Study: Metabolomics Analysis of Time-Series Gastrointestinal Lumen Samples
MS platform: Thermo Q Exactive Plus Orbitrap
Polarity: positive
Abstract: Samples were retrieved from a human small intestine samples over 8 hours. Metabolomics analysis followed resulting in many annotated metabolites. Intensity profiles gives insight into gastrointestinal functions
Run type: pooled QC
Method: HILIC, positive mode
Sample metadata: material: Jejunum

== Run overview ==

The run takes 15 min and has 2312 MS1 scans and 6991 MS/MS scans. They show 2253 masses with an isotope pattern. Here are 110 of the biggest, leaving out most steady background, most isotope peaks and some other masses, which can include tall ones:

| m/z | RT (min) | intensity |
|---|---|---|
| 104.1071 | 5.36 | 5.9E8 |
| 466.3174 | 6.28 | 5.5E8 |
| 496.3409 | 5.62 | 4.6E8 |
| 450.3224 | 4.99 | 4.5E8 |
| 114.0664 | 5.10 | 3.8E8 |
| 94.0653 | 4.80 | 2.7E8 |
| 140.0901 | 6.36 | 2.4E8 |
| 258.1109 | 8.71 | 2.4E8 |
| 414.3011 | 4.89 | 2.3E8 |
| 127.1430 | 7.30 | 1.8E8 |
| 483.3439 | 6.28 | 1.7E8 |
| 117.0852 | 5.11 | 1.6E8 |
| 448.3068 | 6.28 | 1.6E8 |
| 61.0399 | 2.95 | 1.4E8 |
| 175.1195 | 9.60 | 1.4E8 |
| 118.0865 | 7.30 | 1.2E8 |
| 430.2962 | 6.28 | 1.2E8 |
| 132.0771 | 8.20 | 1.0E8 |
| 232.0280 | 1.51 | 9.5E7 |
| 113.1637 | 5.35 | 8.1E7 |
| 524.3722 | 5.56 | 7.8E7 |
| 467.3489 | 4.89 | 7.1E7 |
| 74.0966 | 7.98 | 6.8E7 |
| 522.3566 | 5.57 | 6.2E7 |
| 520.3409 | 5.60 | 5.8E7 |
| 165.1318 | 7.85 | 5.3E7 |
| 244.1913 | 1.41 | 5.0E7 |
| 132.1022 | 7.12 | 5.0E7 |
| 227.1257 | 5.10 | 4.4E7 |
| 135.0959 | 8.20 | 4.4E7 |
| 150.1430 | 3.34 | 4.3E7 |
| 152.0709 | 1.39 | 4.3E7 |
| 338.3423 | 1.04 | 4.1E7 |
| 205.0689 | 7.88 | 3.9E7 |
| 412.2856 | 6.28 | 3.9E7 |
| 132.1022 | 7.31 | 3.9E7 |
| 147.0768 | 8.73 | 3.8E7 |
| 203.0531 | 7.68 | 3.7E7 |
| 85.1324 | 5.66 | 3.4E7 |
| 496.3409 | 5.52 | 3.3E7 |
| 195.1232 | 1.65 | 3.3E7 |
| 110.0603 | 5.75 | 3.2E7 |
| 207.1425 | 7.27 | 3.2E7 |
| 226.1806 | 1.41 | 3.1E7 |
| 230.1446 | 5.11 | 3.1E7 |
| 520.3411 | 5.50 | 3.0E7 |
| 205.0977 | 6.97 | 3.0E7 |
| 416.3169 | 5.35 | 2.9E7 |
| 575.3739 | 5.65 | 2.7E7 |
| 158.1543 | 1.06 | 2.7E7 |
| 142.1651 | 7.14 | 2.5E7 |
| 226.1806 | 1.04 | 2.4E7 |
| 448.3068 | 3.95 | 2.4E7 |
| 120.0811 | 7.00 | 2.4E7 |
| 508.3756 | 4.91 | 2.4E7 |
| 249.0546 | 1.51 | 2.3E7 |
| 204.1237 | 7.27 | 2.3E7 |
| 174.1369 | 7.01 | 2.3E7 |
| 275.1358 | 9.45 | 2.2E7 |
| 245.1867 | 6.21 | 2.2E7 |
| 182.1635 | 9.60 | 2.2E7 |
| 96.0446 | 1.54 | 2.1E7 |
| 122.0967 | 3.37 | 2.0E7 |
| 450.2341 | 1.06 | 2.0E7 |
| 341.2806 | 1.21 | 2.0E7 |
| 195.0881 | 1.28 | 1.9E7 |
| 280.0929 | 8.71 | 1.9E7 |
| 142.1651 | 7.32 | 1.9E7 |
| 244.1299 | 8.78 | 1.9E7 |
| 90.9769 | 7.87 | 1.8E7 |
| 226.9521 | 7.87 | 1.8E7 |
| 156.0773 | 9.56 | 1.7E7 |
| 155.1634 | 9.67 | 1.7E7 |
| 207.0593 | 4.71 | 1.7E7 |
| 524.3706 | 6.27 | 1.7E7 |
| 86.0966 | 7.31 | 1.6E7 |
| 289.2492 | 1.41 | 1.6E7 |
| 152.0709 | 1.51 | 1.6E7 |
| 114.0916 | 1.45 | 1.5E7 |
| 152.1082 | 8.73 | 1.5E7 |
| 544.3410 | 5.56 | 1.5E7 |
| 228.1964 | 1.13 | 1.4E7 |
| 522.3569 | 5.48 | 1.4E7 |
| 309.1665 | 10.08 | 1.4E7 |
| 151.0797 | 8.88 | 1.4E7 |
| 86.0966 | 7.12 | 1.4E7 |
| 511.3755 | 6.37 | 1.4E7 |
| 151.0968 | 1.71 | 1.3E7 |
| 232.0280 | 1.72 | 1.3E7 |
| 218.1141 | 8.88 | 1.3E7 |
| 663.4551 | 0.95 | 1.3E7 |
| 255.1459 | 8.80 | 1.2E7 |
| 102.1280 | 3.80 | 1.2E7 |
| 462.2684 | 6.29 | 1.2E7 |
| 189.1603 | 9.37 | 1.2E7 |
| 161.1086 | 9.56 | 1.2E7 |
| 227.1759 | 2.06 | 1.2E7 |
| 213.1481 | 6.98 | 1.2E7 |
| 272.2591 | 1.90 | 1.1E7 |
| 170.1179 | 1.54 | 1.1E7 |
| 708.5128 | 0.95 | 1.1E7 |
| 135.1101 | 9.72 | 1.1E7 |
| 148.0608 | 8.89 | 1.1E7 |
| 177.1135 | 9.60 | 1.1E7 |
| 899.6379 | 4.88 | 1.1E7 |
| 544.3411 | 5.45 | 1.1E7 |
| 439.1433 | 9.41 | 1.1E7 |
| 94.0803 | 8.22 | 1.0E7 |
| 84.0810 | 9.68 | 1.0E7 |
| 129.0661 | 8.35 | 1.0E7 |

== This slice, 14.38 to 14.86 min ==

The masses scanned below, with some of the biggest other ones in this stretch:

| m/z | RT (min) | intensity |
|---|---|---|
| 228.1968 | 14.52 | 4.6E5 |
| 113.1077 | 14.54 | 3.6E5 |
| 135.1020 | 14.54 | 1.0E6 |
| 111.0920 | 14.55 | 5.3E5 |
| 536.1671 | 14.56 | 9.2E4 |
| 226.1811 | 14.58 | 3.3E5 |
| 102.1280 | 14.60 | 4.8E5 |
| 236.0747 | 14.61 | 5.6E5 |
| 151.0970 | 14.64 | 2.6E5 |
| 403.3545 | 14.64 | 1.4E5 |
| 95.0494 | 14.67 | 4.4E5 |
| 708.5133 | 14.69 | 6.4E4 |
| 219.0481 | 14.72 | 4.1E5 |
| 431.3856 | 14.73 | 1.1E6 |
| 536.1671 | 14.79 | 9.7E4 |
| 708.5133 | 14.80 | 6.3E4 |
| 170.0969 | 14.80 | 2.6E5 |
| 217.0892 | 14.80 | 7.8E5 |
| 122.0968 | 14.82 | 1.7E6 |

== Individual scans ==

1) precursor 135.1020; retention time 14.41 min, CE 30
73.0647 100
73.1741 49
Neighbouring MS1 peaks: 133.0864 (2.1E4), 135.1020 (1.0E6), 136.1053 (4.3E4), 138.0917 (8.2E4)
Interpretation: Likely formula C6H14O3 ([M+H]+, ion C6H15O3+). This scan alone may not settle the call. Confidence 0.71.
Possible structures for C6H14O3 [M+H]+ (probability): 2-(2-Ethoxyethoxy)ethanol, CCOCCOCCO 0.29; 1-methoxy-2-(methoxymethoxy)propane, COCOC(C)COC 0.05; none of these 0.66
Assigned peaks: 73.0647 = C4H9O+ (C2H6O2 lost)

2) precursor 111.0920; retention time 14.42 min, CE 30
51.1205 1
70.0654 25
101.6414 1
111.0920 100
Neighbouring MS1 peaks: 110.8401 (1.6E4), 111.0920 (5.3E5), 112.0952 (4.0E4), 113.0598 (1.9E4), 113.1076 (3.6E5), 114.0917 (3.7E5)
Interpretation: Composition C6H11N2+; not identified further. This scan alone may not settle the call. Confidence 0.97.
Assigned peaks: 111.0920 = precursor; 70.0654 = C4H8N+ (C2H3N lost)

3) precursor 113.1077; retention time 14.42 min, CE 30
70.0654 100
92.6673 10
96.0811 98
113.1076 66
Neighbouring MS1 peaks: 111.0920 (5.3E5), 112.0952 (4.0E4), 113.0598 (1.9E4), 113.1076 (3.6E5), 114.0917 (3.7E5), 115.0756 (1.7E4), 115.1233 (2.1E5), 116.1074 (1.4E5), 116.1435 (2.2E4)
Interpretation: Composition C6H13N2+; not identified further. Confidence 1.00.
Possible structures for C6H12N2 [M+H]+ (probability): 2,4,5-trimethyl-2,3-dihydro-1H-imidazole, CC1=C(C)NC(C)N1 0.09; 5,6-dimethyl-1,2,3,6-tetrahydropyrazine, CC1=NCCNC1C 0.09; 1,2,3,6,7,8-hexahydro-1,4-diazocine, C1=NCCNCCC1 0.07; 1-[(2R)-pyrrolidin-2-yl]ethanimine, CC(=N)C1CCCN1 0.03; none of these 0.72
Assigned peaks: 113.1076 = precursor; 96.0811 = C6H10N+ (NH3 lost); 70.0654 = C4H8N+ (C2H5N lost)

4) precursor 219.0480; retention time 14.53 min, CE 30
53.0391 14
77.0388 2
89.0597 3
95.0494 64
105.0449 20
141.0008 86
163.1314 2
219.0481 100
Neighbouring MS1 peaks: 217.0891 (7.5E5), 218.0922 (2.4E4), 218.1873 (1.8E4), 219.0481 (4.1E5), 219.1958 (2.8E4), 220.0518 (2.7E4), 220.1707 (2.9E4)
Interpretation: Likely formula C12H10O2S ([M+H]+, ion C12H11O2S+). Confidence 1.00.
Possible structures for C12H10O2S [M+H]+ (probability): Diphenylsulfone, O=S(=O)(c1ccccc1)c1ccccc1 0.47; none of these 0.53
Assigned peaks: 219.0481 = precursor; 141.0008 = C6H5O2S+ (C6H6 lost); 95.0494 = C6H7O+; 53.0391 = C4H5+

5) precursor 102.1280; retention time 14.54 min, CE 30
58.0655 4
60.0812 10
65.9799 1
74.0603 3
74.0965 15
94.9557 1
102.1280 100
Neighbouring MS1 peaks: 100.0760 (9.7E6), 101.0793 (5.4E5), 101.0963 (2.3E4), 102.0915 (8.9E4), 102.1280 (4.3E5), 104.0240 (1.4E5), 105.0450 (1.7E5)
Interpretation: Composition C6H16N+; not identified further. Confidence 1.00. Likely class: Organonitrogen compounds.
Assigned peaks: 102.1280 = precursor; 74.0965 = C4H12N+ (C2H4 lost); 60.0812 = C3H10N+ (C3H6 lost); 58.0655 = C3H8N+ (C3H8 lost)

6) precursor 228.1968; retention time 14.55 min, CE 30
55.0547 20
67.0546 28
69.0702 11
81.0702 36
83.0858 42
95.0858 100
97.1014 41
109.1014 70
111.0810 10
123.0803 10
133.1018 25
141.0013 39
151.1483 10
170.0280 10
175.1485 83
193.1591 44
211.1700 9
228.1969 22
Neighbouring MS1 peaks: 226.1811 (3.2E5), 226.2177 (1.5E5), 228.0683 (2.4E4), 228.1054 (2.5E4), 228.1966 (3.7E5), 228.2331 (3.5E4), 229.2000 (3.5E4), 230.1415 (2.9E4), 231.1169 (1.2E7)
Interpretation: Composition C13H26NO2+; not identified further. Confidence 1.00.
Assigned peaks: 228.1969 = precursor; 211.1700 = C13H23O2+ (NH3 lost); 193.1591 = C13H21O+ (H2O + NH3 lost); 175.1485 = C13H19+ (2 H2O + NH3 lost); 151.1483 = C11H19+ (C2H7NO2 lost); 133.1018 = C10H13+; 123.0803 = C8H11O+; 111.0810 = C7H11O+; 109.1014 = C8H13+; 97.1014 = C7H13+; 95.0858 = C7H11+; 83.0858 = C6H11+; 81.0702 = C6H9+; 69.0702 = C5H9+; 67.0546 = C5H7+; 55.0547 = C4H7+

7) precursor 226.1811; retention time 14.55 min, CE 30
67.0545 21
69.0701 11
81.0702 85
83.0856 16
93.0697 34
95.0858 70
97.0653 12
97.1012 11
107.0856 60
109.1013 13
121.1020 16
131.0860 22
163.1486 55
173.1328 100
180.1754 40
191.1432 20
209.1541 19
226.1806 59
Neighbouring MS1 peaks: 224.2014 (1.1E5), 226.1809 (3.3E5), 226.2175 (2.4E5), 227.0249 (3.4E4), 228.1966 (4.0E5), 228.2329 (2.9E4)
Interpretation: Composition C13H24NO2+; not identified further. Confidence 0.98.
Assigned peaks: 226.1806 = precursor; 209.1541 = C13H21O2+ (NH3 lost); 191.1432 = C13H19O+ (H2O + NH3 lost); 180.1754 = C12H22N+ (CH2O2 lost); 173.1328 = C13H17+ (2 H2O + NH3 lost); 163.1486 = C12H19+ (CH5NO2 lost); 131.0860 = C10H11+; 121.1020 = C9H13+; 109.1013 = C8H13+; 107.0856 = C8H11+; 97.1012 = C7H13+; 97.0653 = C6H9O+; 95.0858 = C7H11+; 93.0697 = C7H9+; 83.0856 = C6H11+; 81.0702 = C6H9+; 69.0701 = C5H9+; 67.0545 = C5H7+

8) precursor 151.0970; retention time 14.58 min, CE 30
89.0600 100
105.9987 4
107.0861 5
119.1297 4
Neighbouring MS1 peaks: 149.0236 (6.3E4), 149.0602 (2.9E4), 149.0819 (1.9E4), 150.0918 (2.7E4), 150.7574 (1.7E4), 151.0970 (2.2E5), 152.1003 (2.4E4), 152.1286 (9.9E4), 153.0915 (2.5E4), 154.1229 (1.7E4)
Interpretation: Composition C6H15O4+; not identified further. Confidence 1.00.
Possible structures for C6H14O4 [M+H]+ (probability): Triethylene glycol, OCCOCCOCCO 0.11; none of these 0.89
Assigned peaks: 89.0600 = C4H9O2+ (C2H6O2 lost)

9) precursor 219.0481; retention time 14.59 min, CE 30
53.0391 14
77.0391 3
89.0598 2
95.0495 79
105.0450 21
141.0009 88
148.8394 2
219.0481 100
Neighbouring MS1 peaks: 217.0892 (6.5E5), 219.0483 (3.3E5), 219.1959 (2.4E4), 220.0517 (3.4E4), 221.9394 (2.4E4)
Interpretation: Composition C12H11O2S+; not identified further. Confidence 1.00. Likely class: Benzene and substituted derivatives.
Assigned peaks: 219.0481 = precursor; 141.0009 = C6H5O2S+ (C6H6 lost); 95.0495 = C6H7O+; 53.0391 = C4H5+

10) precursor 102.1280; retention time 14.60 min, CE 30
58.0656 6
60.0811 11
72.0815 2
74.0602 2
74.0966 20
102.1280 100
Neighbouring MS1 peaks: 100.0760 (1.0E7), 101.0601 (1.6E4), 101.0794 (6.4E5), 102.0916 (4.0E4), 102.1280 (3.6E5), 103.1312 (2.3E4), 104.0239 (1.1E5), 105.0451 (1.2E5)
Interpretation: Composition C6H16N+; not identified further. Confidence 1.00. Likely class: Organonitrogen compounds.
Assigned peaks: 102.1280 = precursor; 74.0966 = C4H12N+ (C2H4 lost); 72.0815 = C4H10N+ (C2H6 lost); 60.0811 = C3H10N+ (C3H6 lost); 58.0656 = C3H8N+ (C3H8 lost)

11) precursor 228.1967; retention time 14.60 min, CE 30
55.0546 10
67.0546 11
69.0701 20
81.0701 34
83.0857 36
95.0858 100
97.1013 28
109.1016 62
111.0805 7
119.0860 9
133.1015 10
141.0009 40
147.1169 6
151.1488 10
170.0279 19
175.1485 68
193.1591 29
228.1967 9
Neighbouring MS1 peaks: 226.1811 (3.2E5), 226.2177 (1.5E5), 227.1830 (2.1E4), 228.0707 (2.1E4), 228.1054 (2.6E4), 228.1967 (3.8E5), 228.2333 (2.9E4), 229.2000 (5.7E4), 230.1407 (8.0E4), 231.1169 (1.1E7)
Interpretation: Composition C13H26NO2+; not identified further. Confidence 1.00.
Assigned peaks: 228.1967 = precursor; 193.1591 = C13H21O+ (H2O + NH3 lost); 175.1485 = C13H19+ (2 H2O + NH3 lost); 151.1488 = C11H19+ (C2H7NO2 lost); 147.1169 = C11H15+; 133.1015 = C10H13+; 119.0860 = C9H11+; 111.0805 = C7H11O+; 109.1016 = C8H13+; 97.1013 = C7H13+; 95.0858 = C7H11+; 83.0857 = C6H11+; 81.0701 = C6H9+; 69.0701 = C5H9+; 67.0546 = C5H7+; 55.0546 = C4H7+

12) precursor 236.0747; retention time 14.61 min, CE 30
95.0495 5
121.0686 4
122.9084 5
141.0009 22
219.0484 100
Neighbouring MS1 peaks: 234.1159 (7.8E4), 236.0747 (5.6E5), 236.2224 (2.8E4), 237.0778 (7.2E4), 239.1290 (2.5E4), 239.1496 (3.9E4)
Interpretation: [M+NH4]+ of C12H10O2S: Diphenylsulfone, O=S(=O)(c1ccccc1)c1ccccc1. Confidence 0.95. Likely class: Benzene and substituted derivatives.
Possible structures for C12H10O2S [M+NH4]+ (probability): Diphenylsulfone, O=S(=O)(c1ccccc1)c1ccccc1 0.95; none of these 0.05
Assigned peaks: 219.0484 = C12H11O2S+ (NH3 lost); 141.0009 = C6H5O2S+ (piece *S(=O)(=O)c1ccccc1); 95.0495 = C6H7O+

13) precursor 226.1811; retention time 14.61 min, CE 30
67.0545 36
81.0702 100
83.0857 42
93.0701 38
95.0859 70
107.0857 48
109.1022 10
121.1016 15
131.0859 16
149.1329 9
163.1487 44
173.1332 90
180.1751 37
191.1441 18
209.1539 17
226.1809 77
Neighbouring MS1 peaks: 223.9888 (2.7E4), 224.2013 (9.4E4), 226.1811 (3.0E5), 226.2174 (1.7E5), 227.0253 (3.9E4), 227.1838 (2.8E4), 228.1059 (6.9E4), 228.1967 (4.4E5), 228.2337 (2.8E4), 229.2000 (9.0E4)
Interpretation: Composition C13H24NO2+; not identified further. Confidence 0.98.
Assigned peaks: 226.1809 = precursor; 209.1539 = C13H21O2+ (NH3 lost); 191.1441 = C13H19O+ (H2O + NH3 lost); 180.1751 = C12H22N+ (CH2O2 lost); 173.1332 = C13H17+ (2 H2O + NH3 lost); 163.1487 = C12H19+ (CH5NO2 lost); 149.1329 = C11H17+ (C2H7NO2 lost); 131.0859 = C10H11+; 121.1016 = C9H13+; 109.1022 = C8H13+; 107.0857 = C8H11+; 95.0859 = C7H11+; 93.0701 = C7H9+; 83.0857 = C6H11+; 81.0702 = C6H9+; 67.0545 = C5H7+

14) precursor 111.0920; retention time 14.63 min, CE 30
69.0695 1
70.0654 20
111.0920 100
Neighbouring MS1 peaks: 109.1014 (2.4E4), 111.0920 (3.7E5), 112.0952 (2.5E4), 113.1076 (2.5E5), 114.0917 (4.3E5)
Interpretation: Composition C6H11N2+; not identified further. Confidence 1.00.
Assigned peaks: 111.0920 = precursor; 70.0654 = C4H8N+ (C2H3N lost); 69.0695 = C5H9+ (CH2N2 lost)

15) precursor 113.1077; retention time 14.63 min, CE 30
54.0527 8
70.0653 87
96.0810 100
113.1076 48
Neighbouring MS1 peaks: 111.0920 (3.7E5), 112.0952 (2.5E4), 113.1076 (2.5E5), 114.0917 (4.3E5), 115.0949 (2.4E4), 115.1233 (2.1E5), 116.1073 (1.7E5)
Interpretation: Likely formula C6H12N2 ([M+H]+, ion C6H13N2+). Confidence 0.86.
Assigned peaks: 113.1076 = precursor; 96.0810 = C6H10N+ (NH3 lost); 70.0653 = C4H8N+ (C2H5N lost)

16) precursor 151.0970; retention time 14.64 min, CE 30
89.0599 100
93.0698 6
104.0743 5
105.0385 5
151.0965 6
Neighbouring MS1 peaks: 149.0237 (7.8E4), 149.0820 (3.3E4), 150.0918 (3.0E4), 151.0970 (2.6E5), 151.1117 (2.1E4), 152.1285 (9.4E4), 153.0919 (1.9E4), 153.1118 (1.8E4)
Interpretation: Likely formula C6H14O4 ([M+H]+, ion C6H15O4+). Confidence 0.80.
Possible structures for C6H14O4 [M+H]+ (probability): Triethylene glycol, OCCOCCOCCO 0.41; none of these 0.59
Assigned peaks: 151.0965 = precursor; 89.0599 = C4H9O2+ (C2H6O2 lost)

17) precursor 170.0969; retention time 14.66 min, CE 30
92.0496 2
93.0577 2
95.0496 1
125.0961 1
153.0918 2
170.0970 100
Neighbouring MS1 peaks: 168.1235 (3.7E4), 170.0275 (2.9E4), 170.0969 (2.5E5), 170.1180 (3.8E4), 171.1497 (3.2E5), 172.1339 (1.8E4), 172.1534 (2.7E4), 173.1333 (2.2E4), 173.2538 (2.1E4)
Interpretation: Composition C12H12N+; not identified further.

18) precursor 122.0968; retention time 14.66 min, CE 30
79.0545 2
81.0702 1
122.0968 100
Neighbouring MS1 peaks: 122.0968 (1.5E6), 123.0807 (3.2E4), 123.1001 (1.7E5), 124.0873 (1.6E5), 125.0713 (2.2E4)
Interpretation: Composition C8H12N+; not identified further. This scan alone may not settle the call. Confidence 0.98.
Assigned peaks: 122.0968 = precursor; 81.0702 = C6H9+ (C2H3N lost); 79.0545 = C6H7+ (C2H5N lost)

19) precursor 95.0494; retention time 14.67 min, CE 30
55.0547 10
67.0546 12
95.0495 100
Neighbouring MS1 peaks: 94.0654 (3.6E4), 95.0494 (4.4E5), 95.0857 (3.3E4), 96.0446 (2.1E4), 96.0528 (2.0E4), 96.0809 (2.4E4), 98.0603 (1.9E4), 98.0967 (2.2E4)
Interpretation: Composition C6H7O+; not identified further. This scan alone may not settle the call. Confidence 0.97.
Possible structures for C6H6O [M+H]+ (probability): 3-methylpenta-1,2,4-trien-1-one, C=CC(C)=C=C=O 0.07; 1-ethynylcyclopropane-1-carbaldehyde, C#CC1(C=O)CC1 0.03; 2-ethynylcyclobutan-1-one, C#CC1CCC1=O 0.03; none of these 0.87
Assigned peaks: 95.0495 = precursor; 67.0546 = C5H7+ (CO lost)

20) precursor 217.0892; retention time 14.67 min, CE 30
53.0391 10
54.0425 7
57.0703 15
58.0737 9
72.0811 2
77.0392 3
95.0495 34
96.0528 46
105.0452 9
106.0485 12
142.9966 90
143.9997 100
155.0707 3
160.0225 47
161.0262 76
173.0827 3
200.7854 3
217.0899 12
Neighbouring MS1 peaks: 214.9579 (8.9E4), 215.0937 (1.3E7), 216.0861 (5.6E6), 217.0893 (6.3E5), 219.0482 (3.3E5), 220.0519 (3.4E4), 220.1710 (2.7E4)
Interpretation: Probably not a sample metabolite as such: magnesium adduct ion, MgC4H16N3O4Na+. Confidence 0.55.

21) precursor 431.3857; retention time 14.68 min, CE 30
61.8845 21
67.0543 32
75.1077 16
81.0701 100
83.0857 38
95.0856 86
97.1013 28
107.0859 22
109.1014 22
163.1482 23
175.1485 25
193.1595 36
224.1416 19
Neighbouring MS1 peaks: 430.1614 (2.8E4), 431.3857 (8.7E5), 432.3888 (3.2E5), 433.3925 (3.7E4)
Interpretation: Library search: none. Formula: undetermined. Small ions: 163.1482 C12H19+, 109.1014 C8H13+, 107.0859 C8H11+, 97.1013 C7H13+, 95.0856 C7H11+, 83.0857 C6H11+, 81.0701 C6H9+, 67.0543 C5H7+.

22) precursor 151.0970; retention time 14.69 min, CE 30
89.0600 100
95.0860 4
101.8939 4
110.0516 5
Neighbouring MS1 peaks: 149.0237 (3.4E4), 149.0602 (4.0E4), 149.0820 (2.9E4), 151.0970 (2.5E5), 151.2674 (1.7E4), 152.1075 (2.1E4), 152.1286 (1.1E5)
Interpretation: Likely formula C6H14O4 ([M+H]+, ion C6H15O4+). Confidence 0.82.
Possible structures for C6H14O4 [M+H]+ (probability): Triethylene glycol, OCCOCCOCCO 0.41; none of these 0.59
Assigned peaks: 89.0600 = C4H9O2+ (C2H6O2 lost)

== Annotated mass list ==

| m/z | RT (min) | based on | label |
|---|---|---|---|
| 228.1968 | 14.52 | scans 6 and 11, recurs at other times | C13H26NO2+ (perhaps background, or a peak's tail) |
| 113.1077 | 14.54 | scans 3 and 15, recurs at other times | probably C6H12N2 [M+H]+ (perhaps background, or a peak's tail) |
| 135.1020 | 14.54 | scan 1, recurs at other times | probably C6H14O3 [M+H]+ (perhaps background, or a peak's tail) |
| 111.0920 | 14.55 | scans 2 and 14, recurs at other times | probably C6H11N2+ (perhaps background, or a peak's tail) |
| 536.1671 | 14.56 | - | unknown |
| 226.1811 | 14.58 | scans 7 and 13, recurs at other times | C13H24NO2+ (perhaps background, or a peak's tail) |
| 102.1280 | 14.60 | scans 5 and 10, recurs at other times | C6H16N+ (perhaps background, or a peak's tail) |
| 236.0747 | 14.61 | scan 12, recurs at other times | Diphenylsulfone, C12H10O2S [M+NH4]+, usually a lab contaminant (perhaps background, or a peak's tail) |
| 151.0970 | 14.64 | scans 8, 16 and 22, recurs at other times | probably C6H14O4 [M+H]+ (perhaps background, or a peak's tail) |
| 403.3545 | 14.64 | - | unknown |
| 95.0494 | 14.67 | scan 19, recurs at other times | probably C6H7O+ (perhaps background, or a peak's tail) |
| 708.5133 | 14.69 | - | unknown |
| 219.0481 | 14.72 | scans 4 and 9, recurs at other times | probably C12H10O2S [M+H]+ (perhaps background, or a peak's tail) |
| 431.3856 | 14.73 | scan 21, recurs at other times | unknown (perhaps background, or a peak's tail) |
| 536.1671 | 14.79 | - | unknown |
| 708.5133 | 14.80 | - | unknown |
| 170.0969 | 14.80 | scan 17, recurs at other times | probably C12H12N+ (perhaps background, or a peak's tail) |
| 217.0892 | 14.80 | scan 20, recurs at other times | probably a magnesium adduct ion (perhaps background, or a peak's tail) |
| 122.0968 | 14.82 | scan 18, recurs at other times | probably C8H12N+ (perhaps background, or a peak's tail) |